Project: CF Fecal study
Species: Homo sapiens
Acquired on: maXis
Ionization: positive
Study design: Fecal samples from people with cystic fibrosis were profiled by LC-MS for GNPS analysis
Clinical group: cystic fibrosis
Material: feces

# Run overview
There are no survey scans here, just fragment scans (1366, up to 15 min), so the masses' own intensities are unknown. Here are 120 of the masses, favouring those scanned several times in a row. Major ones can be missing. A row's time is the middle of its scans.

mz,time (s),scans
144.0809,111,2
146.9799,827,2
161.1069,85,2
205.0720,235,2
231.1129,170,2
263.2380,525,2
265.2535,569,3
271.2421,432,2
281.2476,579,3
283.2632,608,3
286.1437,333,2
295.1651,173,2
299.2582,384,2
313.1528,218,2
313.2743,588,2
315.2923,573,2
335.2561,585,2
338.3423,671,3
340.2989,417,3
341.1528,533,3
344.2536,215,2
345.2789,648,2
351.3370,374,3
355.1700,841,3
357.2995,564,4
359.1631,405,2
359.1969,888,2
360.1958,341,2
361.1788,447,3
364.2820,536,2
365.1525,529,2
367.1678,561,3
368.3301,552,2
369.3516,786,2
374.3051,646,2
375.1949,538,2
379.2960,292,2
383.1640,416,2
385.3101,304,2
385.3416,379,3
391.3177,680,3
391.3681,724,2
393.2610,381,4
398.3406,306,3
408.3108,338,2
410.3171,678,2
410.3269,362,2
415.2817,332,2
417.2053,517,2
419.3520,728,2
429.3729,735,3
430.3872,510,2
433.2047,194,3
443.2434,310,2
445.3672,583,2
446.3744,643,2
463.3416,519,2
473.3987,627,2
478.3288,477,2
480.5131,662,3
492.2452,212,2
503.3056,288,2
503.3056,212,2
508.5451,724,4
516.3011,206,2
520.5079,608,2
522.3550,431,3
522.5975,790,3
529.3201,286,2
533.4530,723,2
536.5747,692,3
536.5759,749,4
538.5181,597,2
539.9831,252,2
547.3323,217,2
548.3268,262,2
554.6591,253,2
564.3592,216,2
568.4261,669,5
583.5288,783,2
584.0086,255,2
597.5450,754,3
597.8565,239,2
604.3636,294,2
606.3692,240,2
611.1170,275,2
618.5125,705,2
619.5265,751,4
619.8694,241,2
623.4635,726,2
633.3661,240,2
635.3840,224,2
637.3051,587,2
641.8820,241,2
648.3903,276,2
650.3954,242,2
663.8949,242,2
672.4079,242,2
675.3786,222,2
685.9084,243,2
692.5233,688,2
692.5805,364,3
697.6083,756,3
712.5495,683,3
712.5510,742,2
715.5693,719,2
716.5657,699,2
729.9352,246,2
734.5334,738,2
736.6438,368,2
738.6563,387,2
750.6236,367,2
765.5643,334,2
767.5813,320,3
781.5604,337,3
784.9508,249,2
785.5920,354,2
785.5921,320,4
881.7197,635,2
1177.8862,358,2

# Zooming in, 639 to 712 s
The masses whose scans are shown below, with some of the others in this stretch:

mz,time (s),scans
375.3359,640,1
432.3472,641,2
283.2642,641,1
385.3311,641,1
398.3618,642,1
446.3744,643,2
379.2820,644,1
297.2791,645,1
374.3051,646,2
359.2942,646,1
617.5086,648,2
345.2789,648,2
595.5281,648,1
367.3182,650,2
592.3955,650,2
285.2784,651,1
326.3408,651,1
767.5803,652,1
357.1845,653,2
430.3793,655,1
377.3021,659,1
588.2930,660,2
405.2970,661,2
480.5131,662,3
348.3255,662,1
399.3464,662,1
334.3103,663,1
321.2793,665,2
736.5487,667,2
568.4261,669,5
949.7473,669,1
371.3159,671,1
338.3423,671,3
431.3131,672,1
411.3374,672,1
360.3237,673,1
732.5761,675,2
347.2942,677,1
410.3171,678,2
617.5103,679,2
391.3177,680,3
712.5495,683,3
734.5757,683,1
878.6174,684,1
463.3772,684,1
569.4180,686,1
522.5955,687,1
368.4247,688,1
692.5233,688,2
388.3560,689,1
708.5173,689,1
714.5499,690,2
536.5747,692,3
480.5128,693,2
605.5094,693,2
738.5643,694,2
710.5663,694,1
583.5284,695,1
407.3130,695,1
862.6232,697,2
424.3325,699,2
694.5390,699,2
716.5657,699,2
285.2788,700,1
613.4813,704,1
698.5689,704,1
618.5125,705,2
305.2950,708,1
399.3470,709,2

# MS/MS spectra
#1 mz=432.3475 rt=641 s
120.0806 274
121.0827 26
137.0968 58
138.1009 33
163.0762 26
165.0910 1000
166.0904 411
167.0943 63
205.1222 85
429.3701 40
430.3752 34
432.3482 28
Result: N-Stearoyl phenylalanine, CCCCCCCCCCCCCCCCCC(=O)NC(Cc1ccccc1)C(=O)O or a close isomer (C27H45NO3, [M+H]+).
Fragment ions: 432.3482 = precursor; 205.1222 = C13H17O2+; 165.0910 = C10H13O2+; 137.0968 = C9H13O+; 120.0806 = C8H10N+

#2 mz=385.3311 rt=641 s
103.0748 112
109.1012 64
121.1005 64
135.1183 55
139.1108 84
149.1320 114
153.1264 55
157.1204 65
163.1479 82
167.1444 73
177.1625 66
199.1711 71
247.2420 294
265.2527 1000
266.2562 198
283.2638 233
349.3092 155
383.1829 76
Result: Likely formula C23H44O4 ([M+H]+, ion C23H45O4+).
Fragment ions: 349.3092 = C23H41O2+ (2 H2O lost); 283.2638 = C18H35O2+ (C5H10O2 lost); 265.2527 = C18H33O+ (C5H12O3 lost); 163.1479 = C12H19+; 153.1264 = C10H17O+; 149.1320 = C11H17+; 139.1108 = C9H15O+; 121.1005 = C9H13+; 109.1012 = C8H13+; 103.0748 = C5H11O2+
Possible structures for C23H44O4 [M+H]+ (probability): 9-pentanoyloxyoctadecanoic acid, CCCCCCCCCC(CCCCCCCC(=O)O)OC(=O)CCCC, p=0.20; 12-pentanoyloxyoctadecanoic acid, CCCCCCC(CCCCCCCCCCC(=O)O)OC(=O)CCCC, p=0.08; 12-(3-methylbutanoyloxy)octadecanoic acid, CCCCCCC(CCCCCCCCCCC(=O)O)OC(=O)CC(C)C, p=0.05; 12-(oxan-2-yloxy)octadecanoic acid, CCCCCCC(CCCCCCCCCCC(=O)O)OC1CCCCO1, p=0.04; something else, p=0.63

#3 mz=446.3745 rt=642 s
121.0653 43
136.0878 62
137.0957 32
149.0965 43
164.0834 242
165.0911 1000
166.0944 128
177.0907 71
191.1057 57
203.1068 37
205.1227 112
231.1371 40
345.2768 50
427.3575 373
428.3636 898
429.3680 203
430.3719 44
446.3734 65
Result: Level 4: C27H47N3O2 | [M+H]+.
Fragment ions: 446.3734 = precursor; 428.3636 = C27H46N3O+ (H2O lost); 427.3575 = C27H45N3O+•; 205.1227 = C13H17O2+; 191.1057 = C12H15O2+; 177.0907 = C11H13O2+; 165.0911 = C10H13O2+; 164.0834 = C10H12O2+•; 149.0965 = C10H13O+; 121.0653 = C8H9O+

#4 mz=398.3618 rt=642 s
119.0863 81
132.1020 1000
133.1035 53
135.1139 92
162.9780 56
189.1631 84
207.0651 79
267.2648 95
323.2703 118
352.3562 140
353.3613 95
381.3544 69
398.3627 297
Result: The ion is C24H48NO3+.
Fragment ions: 398.3627 = precursor; 352.3562 = C23H46NO+ (CH2O2 lost); 189.1631 = C14H21+; 132.1020 = C6H14NO2+; 119.0863 = C9H11+

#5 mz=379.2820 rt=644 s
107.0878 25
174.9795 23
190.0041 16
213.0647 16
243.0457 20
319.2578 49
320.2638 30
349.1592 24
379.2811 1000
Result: The ion is C21H40NaO4+. This ion alone may not settle the call.

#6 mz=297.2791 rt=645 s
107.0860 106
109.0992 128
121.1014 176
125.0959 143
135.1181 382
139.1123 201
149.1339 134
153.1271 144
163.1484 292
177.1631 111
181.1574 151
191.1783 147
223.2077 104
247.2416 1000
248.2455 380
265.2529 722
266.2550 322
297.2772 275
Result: Likely formula C19H36O2 ([M+H]+, ion C19H37O2+).
Fragment ions: 297.2772 = precursor; 265.2529 = C18H33O+ (CH4O lost); 247.2416 = C18H31+; 181.1574 = C12H21O+ (C7H16O lost); 163.1484 = C12H19+; 153.1271 = C10H17O+ (C9H20O lost); 139.1123 = C9H15O+ (C10H22O lost); 125.0959 = C8H13O+ (C11H24O lost); 121.1014 = C9H13+; 107.0860 = C8H11+

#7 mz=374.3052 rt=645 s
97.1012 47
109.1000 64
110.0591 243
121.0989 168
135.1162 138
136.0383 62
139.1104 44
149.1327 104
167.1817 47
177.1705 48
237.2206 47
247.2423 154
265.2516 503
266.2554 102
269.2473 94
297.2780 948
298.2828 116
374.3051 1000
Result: The ion is C24H40NO2+.
Fragment ions: 374.3051 = precursor; 297.2780 = C19H37O2+ (C5H3N lost); 269.2473 = C17H33O2+ (C7H7N lost); 265.2516 = C18H33O+ (C6H7NO lost); 247.2423 = C18H31+ (C6H9NO2 lost); 237.2206 = C16H29O+ (C8H11NO lost); 149.1327 = C11H17+; 136.0383 = C7H6NO2+; 135.1162 = C10H15+; 110.0591 = C6H8NO+; 97.1012 = C7H13+

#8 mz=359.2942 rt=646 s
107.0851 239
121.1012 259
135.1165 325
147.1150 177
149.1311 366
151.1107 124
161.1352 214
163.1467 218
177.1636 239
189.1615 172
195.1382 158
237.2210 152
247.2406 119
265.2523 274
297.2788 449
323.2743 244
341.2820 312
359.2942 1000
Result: The ion is C24H39O2+.
Fragment ions: 359.2942 = precursor; 341.2820 = C24H37O+ (H2O lost); 323.2743 = C24H35+ (2 H2O lost); 265.2523 = C18H33O+ (C6H6O lost); 247.2406 = C18H31+ (C6H8O2 lost); 237.2210 = C16H29O+ (C8H10O lost); 195.1382 = C12H19O2+ (C12H20 lost); 177.1636 = C13H21+ (C11H18O2 lost); 151.1107 = C10H15O+; 135.1165 = C10H15+; 121.1012 = C9H13+; 107.0851 = C8H11+

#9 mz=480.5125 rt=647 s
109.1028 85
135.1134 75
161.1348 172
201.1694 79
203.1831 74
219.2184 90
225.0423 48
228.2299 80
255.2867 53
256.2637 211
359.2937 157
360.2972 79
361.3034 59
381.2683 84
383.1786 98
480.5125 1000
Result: The ion is C32H66NO+. This scan alone may not settle the call.

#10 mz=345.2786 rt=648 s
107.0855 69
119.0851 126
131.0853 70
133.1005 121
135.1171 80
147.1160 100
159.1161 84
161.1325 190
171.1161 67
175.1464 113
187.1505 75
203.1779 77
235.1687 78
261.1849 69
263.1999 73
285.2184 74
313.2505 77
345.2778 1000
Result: Likely the lipid FA 22:5 methyl ester (C23H36O2, [M+H]+).
Fragment ions: 345.2778 = precursor; 313.2505 = C22H33O+ (CH4O lost); 263.1999 = C17H27O2+ (C6H10 lost); 261.1849 = C17H25O2+ (C6H12 lost); 235.1687 = C15H23O2+ (C8H14 lost); 171.1161 = C13H15+ (C10H22O2 lost); 161.1325 = C12H17+ (C11H20O2 lost); 159.1161 = C12H15+ (C11H22O2 lost); 147.1160 = C11H15+ (C12H22O2 lost); 135.1171 = C10H15+; 133.1005 = C10H13+; 131.0853 = C10H11+; 119.0851 = C9H11+; 107.0855 = C8H11+

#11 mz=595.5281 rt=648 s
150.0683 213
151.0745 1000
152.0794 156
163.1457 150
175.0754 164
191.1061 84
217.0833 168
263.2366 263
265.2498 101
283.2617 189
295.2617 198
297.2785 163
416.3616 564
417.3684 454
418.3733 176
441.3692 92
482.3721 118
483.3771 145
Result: Likely formula C37H70O5 ([M+H]+, ion C37H71O5+). This scan alone may not settle the call.
Fragment ions: 297.2785 = C19H37O2+; 295.2617 = C19H35O2+; 283.2617 = C18H35O2+; 263.2366 = C18H31O+; 191.1061 = C12H15O2+; 175.0754 = C11H11O2+; 151.0745 = C9H11O2+; 150.0683 = C9H10O2+•

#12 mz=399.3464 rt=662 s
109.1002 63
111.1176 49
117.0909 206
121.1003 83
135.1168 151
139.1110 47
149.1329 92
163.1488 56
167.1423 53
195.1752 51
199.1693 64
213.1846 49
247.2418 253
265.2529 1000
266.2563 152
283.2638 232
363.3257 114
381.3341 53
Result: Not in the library, but it fragments like MG 18:1 offset by +42.0470 = +C3H6. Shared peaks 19, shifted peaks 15. Likely C24H46O4, observed as [M+H]+. The scaffold is a hypothesis.
Fragment ions: 381.3341 = C24H45O3+ (H2O lost); 283.2638 = C18H35O2+ (C6H12O2 lost); 265.2529 = C18H33O+ (C6H14O3 lost); 213.1846 = C13H25O2+ (C11H22O2 lost); 199.1693 = C12H23O2+; 195.1752 = C13H23O+; 167.1423 = C11H19O+; 163.1488 = C12H19+; 149.1329 = C11H17+; 139.1110 = C9H15O+; 135.1168 = C10H15+; 121.1003 = C9H13+; 117.0909 = C6H13O2+; 111.1176 = C8H15+; 109.1002 = C8H13+

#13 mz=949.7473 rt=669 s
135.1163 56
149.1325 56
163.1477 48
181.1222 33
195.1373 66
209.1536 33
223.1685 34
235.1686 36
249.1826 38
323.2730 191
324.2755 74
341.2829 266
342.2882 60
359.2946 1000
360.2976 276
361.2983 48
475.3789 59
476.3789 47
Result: Ion formula probably C60H101O8+.
Fragment ions: 475.3789 = C30H51O4+; 359.2946 = C24H39O2+; 341.2829 = C24H37O+; 323.2730 = C24H35+; 195.1373 = C12H19O2+; 163.1477 = C12H19+; 149.1325 = C11H17+; 135.1163 = C10H15+
Possible structures for C60H100O8 [M+H]+ (probability): CC(OCC1CCC(COC(C)OC(=O)CCC(C)C2CCC3C4CCC5CC(O)CCC5(C)C4CCC23C)CC1)OC(=O)CCC(C)C1CCC2C3CCC4CC(O)CCC4(C)C3CCC12C, p=0.20; something else, p=0.80

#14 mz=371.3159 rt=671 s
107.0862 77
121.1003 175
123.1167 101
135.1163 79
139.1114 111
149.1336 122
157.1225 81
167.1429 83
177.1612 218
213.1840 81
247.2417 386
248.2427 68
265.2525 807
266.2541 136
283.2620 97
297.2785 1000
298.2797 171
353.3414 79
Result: Likely formula C22H42O4 ([M+H]+, ion C22H43O4+). Class: Fatty Acyls.
Fragment ions: 297.2785 = C19H37O2+ (C3H6O2 lost); 283.2620 = C18H35O2+ (C4H8O2 lost); 265.2525 = C18H33O+ (C4H10O3 lost); 213.1840 = C13H25O2+ (C9H18O2 lost); 167.1429 = C11H19O+; 157.1225 = C9H17O2+; 139.1114 = C9H15O+; 135.1163 = C10H15+; 123.1167 = C9H15+; 121.1003 = C9H13+; 107.0862 = C8H11+
Possible structures for C22H42O4 [M+H]+ (probability): methyl 12-propanoyloxyoctadecanoate, CCCCCCC(CCCCCCCCCCC(=O)OC)OC(=O)CC, p=0.10; CCCCCCCCCC(CCCCCCCC(=O)OC)OC(=O)CC (in silico), p=0.05; CCCCCCCCC(CCCCCCCCC(=O)OC)OC(=O)CC (in silico), p=0.04; something else, p=0.81

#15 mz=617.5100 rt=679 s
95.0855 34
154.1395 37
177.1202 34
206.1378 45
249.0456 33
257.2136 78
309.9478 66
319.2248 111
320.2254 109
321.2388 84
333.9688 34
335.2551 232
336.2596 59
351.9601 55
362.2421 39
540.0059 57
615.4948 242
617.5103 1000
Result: Ion formula probably C37H70NaO5+.

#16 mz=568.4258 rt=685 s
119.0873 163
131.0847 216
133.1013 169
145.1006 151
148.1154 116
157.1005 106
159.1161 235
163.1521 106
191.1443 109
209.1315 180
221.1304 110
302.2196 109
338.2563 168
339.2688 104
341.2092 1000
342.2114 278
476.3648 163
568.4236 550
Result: Low-mass fragments fit 159.1161 C12H15+, 157.1005 C12H13+, 145.1006 C11H13+, 133.1013 C10H13+, 131.0847 C10H11+. No confident formula. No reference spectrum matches.

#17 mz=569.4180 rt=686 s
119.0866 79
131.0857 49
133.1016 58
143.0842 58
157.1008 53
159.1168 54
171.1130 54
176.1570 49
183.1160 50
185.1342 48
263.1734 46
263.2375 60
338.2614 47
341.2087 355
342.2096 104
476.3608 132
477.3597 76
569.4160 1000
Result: Ion formula probably C34H58NaO5+.
Fragment ions: 569.4160 = precursor; 477.3597 = C29H49O5+ (C5H9Na lost); 341.2087 = C20H30NaO3+; 263.2375 = C18H31O+; 183.1160 = C14H15+; 159.1168 = C12H15+; 157.1008 = C12H13+; 133.1016 = C10H13+; 131.0857 = C10H11+

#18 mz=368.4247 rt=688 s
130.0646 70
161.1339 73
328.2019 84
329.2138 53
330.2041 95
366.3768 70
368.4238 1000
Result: Ion formula probably C25H54N+.

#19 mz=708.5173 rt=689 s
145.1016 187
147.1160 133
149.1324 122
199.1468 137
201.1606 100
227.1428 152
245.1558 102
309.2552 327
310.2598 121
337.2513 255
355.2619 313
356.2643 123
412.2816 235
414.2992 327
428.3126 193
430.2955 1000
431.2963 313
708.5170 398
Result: Low-mass fragments fit 149.1324 C11H17+, 147.1160 C11H15+, 145.1016 C11H13+. No confident formula. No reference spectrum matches.

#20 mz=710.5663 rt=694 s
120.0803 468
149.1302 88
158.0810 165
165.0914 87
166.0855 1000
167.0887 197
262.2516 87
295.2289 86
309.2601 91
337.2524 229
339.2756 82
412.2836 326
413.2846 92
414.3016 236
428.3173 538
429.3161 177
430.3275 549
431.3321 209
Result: Low-mass fragments fit 120.0803 C8H10N+. Often a marker: 120.0803 (phenylalanine immonium); isomers are possible. No confident formula. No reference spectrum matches.

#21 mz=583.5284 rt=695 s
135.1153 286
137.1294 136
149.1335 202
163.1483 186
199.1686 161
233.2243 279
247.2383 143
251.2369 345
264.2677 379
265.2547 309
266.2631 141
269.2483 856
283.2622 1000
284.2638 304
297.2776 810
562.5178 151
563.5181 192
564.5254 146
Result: Ion formula probably C36H71O5+.

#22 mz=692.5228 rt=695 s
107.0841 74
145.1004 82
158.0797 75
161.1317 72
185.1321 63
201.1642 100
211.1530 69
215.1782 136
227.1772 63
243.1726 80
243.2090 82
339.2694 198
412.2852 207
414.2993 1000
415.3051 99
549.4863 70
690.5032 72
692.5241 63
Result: Low-mass fragments fit 161.1317 C12H17+, 145.1004 C11H13+. No confident formula. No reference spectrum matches.

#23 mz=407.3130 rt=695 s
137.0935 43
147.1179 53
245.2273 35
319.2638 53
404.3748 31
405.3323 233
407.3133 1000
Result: Ion formula probably C25H43O4+. May be an in-source fragment.

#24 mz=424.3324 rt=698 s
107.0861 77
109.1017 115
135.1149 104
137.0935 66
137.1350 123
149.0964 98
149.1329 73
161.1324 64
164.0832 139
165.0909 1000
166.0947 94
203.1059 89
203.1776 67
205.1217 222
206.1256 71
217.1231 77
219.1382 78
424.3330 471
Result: Low-mass fragments fit 161.1324 C12H17+, 149.1329 C11H17+, 149.0964 C10H13O+, 109.1017 C8H13+, 107.0861 C8H11+. No confident formula. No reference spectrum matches.

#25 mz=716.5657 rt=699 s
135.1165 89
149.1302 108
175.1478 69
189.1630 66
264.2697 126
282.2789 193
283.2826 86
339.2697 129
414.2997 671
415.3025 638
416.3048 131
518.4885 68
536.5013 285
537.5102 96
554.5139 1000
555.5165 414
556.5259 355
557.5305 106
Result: Likely formula C40H77NO9 ([M+H]+, ion C40H78NO9+).
Fragment ions: 556.5259 = C34H70NO4+ (C6H8O5 lost); 554.5139 = C34H68NO4+ (C6H10O5 lost); 536.5013 = C34H66NO3+ (C6H12O6 lost); 415.3025 = C23H43O6+; 339.2697 = C24H35O+; 282.2789 = C18H36NO+; 264.2697 = C18H34N+; 189.1630 = C14H21+; 175.1478 = C13H19+; 135.1165 = C10H15+

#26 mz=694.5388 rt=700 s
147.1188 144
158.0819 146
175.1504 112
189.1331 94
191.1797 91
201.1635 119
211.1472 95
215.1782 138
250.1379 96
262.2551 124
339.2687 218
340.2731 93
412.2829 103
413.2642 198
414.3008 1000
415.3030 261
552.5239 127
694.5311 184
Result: Ion formula probably C44H72NO5+.
Fragment ions: 552.5239 = C39H68O+•; 414.3008 = C26H40NO3+; 412.2829 = C26H38NO3+; 339.2687 = C24H35O+; 215.1782 = C16H23+; 211.1472 = C16H19+; 201.1635 = C15H21+; 191.1797 = C14H23+; 158.0819 = C7H12NO3+

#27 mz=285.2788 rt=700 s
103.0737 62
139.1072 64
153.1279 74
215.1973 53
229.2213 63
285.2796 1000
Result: Likely formula C18H36O2 ([M+H]+, ion C18H37O2+).

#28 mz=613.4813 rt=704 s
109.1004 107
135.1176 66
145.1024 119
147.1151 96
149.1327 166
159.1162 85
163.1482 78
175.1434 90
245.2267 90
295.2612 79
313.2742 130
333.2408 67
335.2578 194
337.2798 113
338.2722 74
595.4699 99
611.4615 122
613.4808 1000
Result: Ion formula probably C39H65O5+.

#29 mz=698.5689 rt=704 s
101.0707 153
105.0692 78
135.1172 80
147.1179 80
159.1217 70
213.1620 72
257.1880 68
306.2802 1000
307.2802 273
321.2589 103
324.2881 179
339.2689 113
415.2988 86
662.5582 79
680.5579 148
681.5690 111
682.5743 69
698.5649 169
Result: Losses from the precursor: H2O to 680.5579. Low-mass fragments fit 135.1172 C10H15+, 105.0692 C8H9+, 101.0707 C4H9N2O+. No confident formula. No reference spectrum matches.

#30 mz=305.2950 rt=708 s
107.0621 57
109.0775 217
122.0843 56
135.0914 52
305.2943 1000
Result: Ion formula probably C20H37N2+.

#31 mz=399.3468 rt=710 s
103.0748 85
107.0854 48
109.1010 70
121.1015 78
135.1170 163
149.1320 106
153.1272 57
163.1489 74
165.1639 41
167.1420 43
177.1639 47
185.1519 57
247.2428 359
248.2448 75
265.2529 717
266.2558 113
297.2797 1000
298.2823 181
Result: Likely formula C24H46O4 ([M+H]+, ion C24H47O4+).
Fragment ions: 297.2797 = C19H37O2+ (C5H10O2 lost); 265.2529 = C18H33O+ (C6H14O3 lost); 177.1639 = C13H21+; 167.1420 = C11H19O+; 165.1639 = C12H21+; 163.1489 = C12H19+; 153.1272 = C10H17O+; 149.1320 = C11H17+; 135.1170 = C10H15+; 121.1015 = C9H13+; 109.1010 = C8H13+; 107.0854 = C8H11+; 103.0748 = C5H11O2+

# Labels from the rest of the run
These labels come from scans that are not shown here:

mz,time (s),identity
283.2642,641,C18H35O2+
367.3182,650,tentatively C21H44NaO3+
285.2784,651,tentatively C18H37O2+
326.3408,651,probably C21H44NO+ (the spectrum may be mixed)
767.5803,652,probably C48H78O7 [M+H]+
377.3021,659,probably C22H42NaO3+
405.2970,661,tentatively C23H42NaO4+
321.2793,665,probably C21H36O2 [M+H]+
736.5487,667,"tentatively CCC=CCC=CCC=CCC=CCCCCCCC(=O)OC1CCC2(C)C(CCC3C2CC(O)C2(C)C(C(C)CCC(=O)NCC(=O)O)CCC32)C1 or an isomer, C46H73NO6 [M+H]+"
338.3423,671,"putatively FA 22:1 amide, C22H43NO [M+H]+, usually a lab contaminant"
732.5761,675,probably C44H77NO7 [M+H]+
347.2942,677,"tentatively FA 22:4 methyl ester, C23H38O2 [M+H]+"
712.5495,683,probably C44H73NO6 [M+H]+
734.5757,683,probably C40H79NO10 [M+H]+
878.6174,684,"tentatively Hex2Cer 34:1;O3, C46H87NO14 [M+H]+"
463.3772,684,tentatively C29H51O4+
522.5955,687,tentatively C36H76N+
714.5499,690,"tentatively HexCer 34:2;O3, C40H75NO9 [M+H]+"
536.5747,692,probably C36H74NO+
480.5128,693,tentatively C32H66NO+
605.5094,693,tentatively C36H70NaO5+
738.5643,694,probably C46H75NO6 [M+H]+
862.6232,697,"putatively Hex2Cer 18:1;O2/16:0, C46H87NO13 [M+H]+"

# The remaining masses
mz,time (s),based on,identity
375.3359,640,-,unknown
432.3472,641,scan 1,"N-Stearoyl phenylalanine or an isomer, C27H45NO3 [M+H]+"
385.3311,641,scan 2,probably C23H44O4 [M+H]+
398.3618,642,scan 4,C24H48NO3+
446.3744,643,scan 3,probably C27H47N3O2 [M+H]+
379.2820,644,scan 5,probably C21H40NaO4+
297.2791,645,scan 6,probably C19H36O2 [M+H]+
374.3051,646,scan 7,C24H40NO2+
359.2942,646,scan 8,C24H39O2+
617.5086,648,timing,probably [M+Na]+ of the molecule that gives 595.5281 (C37H70O5)
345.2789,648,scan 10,"likely FA 22:5 methyl ester, C23H36O2 [M+H]+"
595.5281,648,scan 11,probably C37H70O5 [M+H]+
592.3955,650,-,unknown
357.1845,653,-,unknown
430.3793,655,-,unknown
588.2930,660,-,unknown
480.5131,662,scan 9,probably C32H66NO+
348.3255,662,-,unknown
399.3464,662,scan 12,probably C24H46O4 [M+H]+
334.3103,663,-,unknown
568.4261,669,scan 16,unknown
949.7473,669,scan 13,tentatively C60H101O8+
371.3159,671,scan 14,probably C22H42O4 [M+H]+
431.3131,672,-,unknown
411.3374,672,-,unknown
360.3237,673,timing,"probably [M+Na]+ of the molecule that gives 338.3423 (putatively FA 22:1 amide), usually a lab contaminant"
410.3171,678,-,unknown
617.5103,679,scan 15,tentatively C37H70NaO5+
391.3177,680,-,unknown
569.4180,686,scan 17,tentatively C34H58NaO5+
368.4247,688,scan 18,tentatively C25H54N+
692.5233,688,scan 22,unknown
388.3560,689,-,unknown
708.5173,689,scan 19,unknown
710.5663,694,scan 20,unknown
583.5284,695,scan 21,tentatively C36H71O5+
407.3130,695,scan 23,tentatively C25H43O4+
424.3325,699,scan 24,unknown
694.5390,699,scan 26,tentatively C44H72NO5+
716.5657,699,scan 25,probably C40H77NO9 [M+H]+
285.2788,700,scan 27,probably C18H36O2 [M+H]+
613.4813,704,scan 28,tentatively C39H65O5+
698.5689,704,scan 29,unknown
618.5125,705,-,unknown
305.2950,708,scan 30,tentatively C20H37N2+
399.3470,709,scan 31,probably C24H46O4 [M+H]+

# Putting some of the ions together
- At 648 s, 2 masses probably come from one molecule, C37H70O5: 595.5281 [M+H]+ and 617.5086 [M+Na]+.
- At 671 s, 2 masses probably come from one molecule, putatively FA 22:1 amide (C22H43NO), usually a lab contaminant: 338.3423 [M+H]+ and 360.3237 [M+Na]+.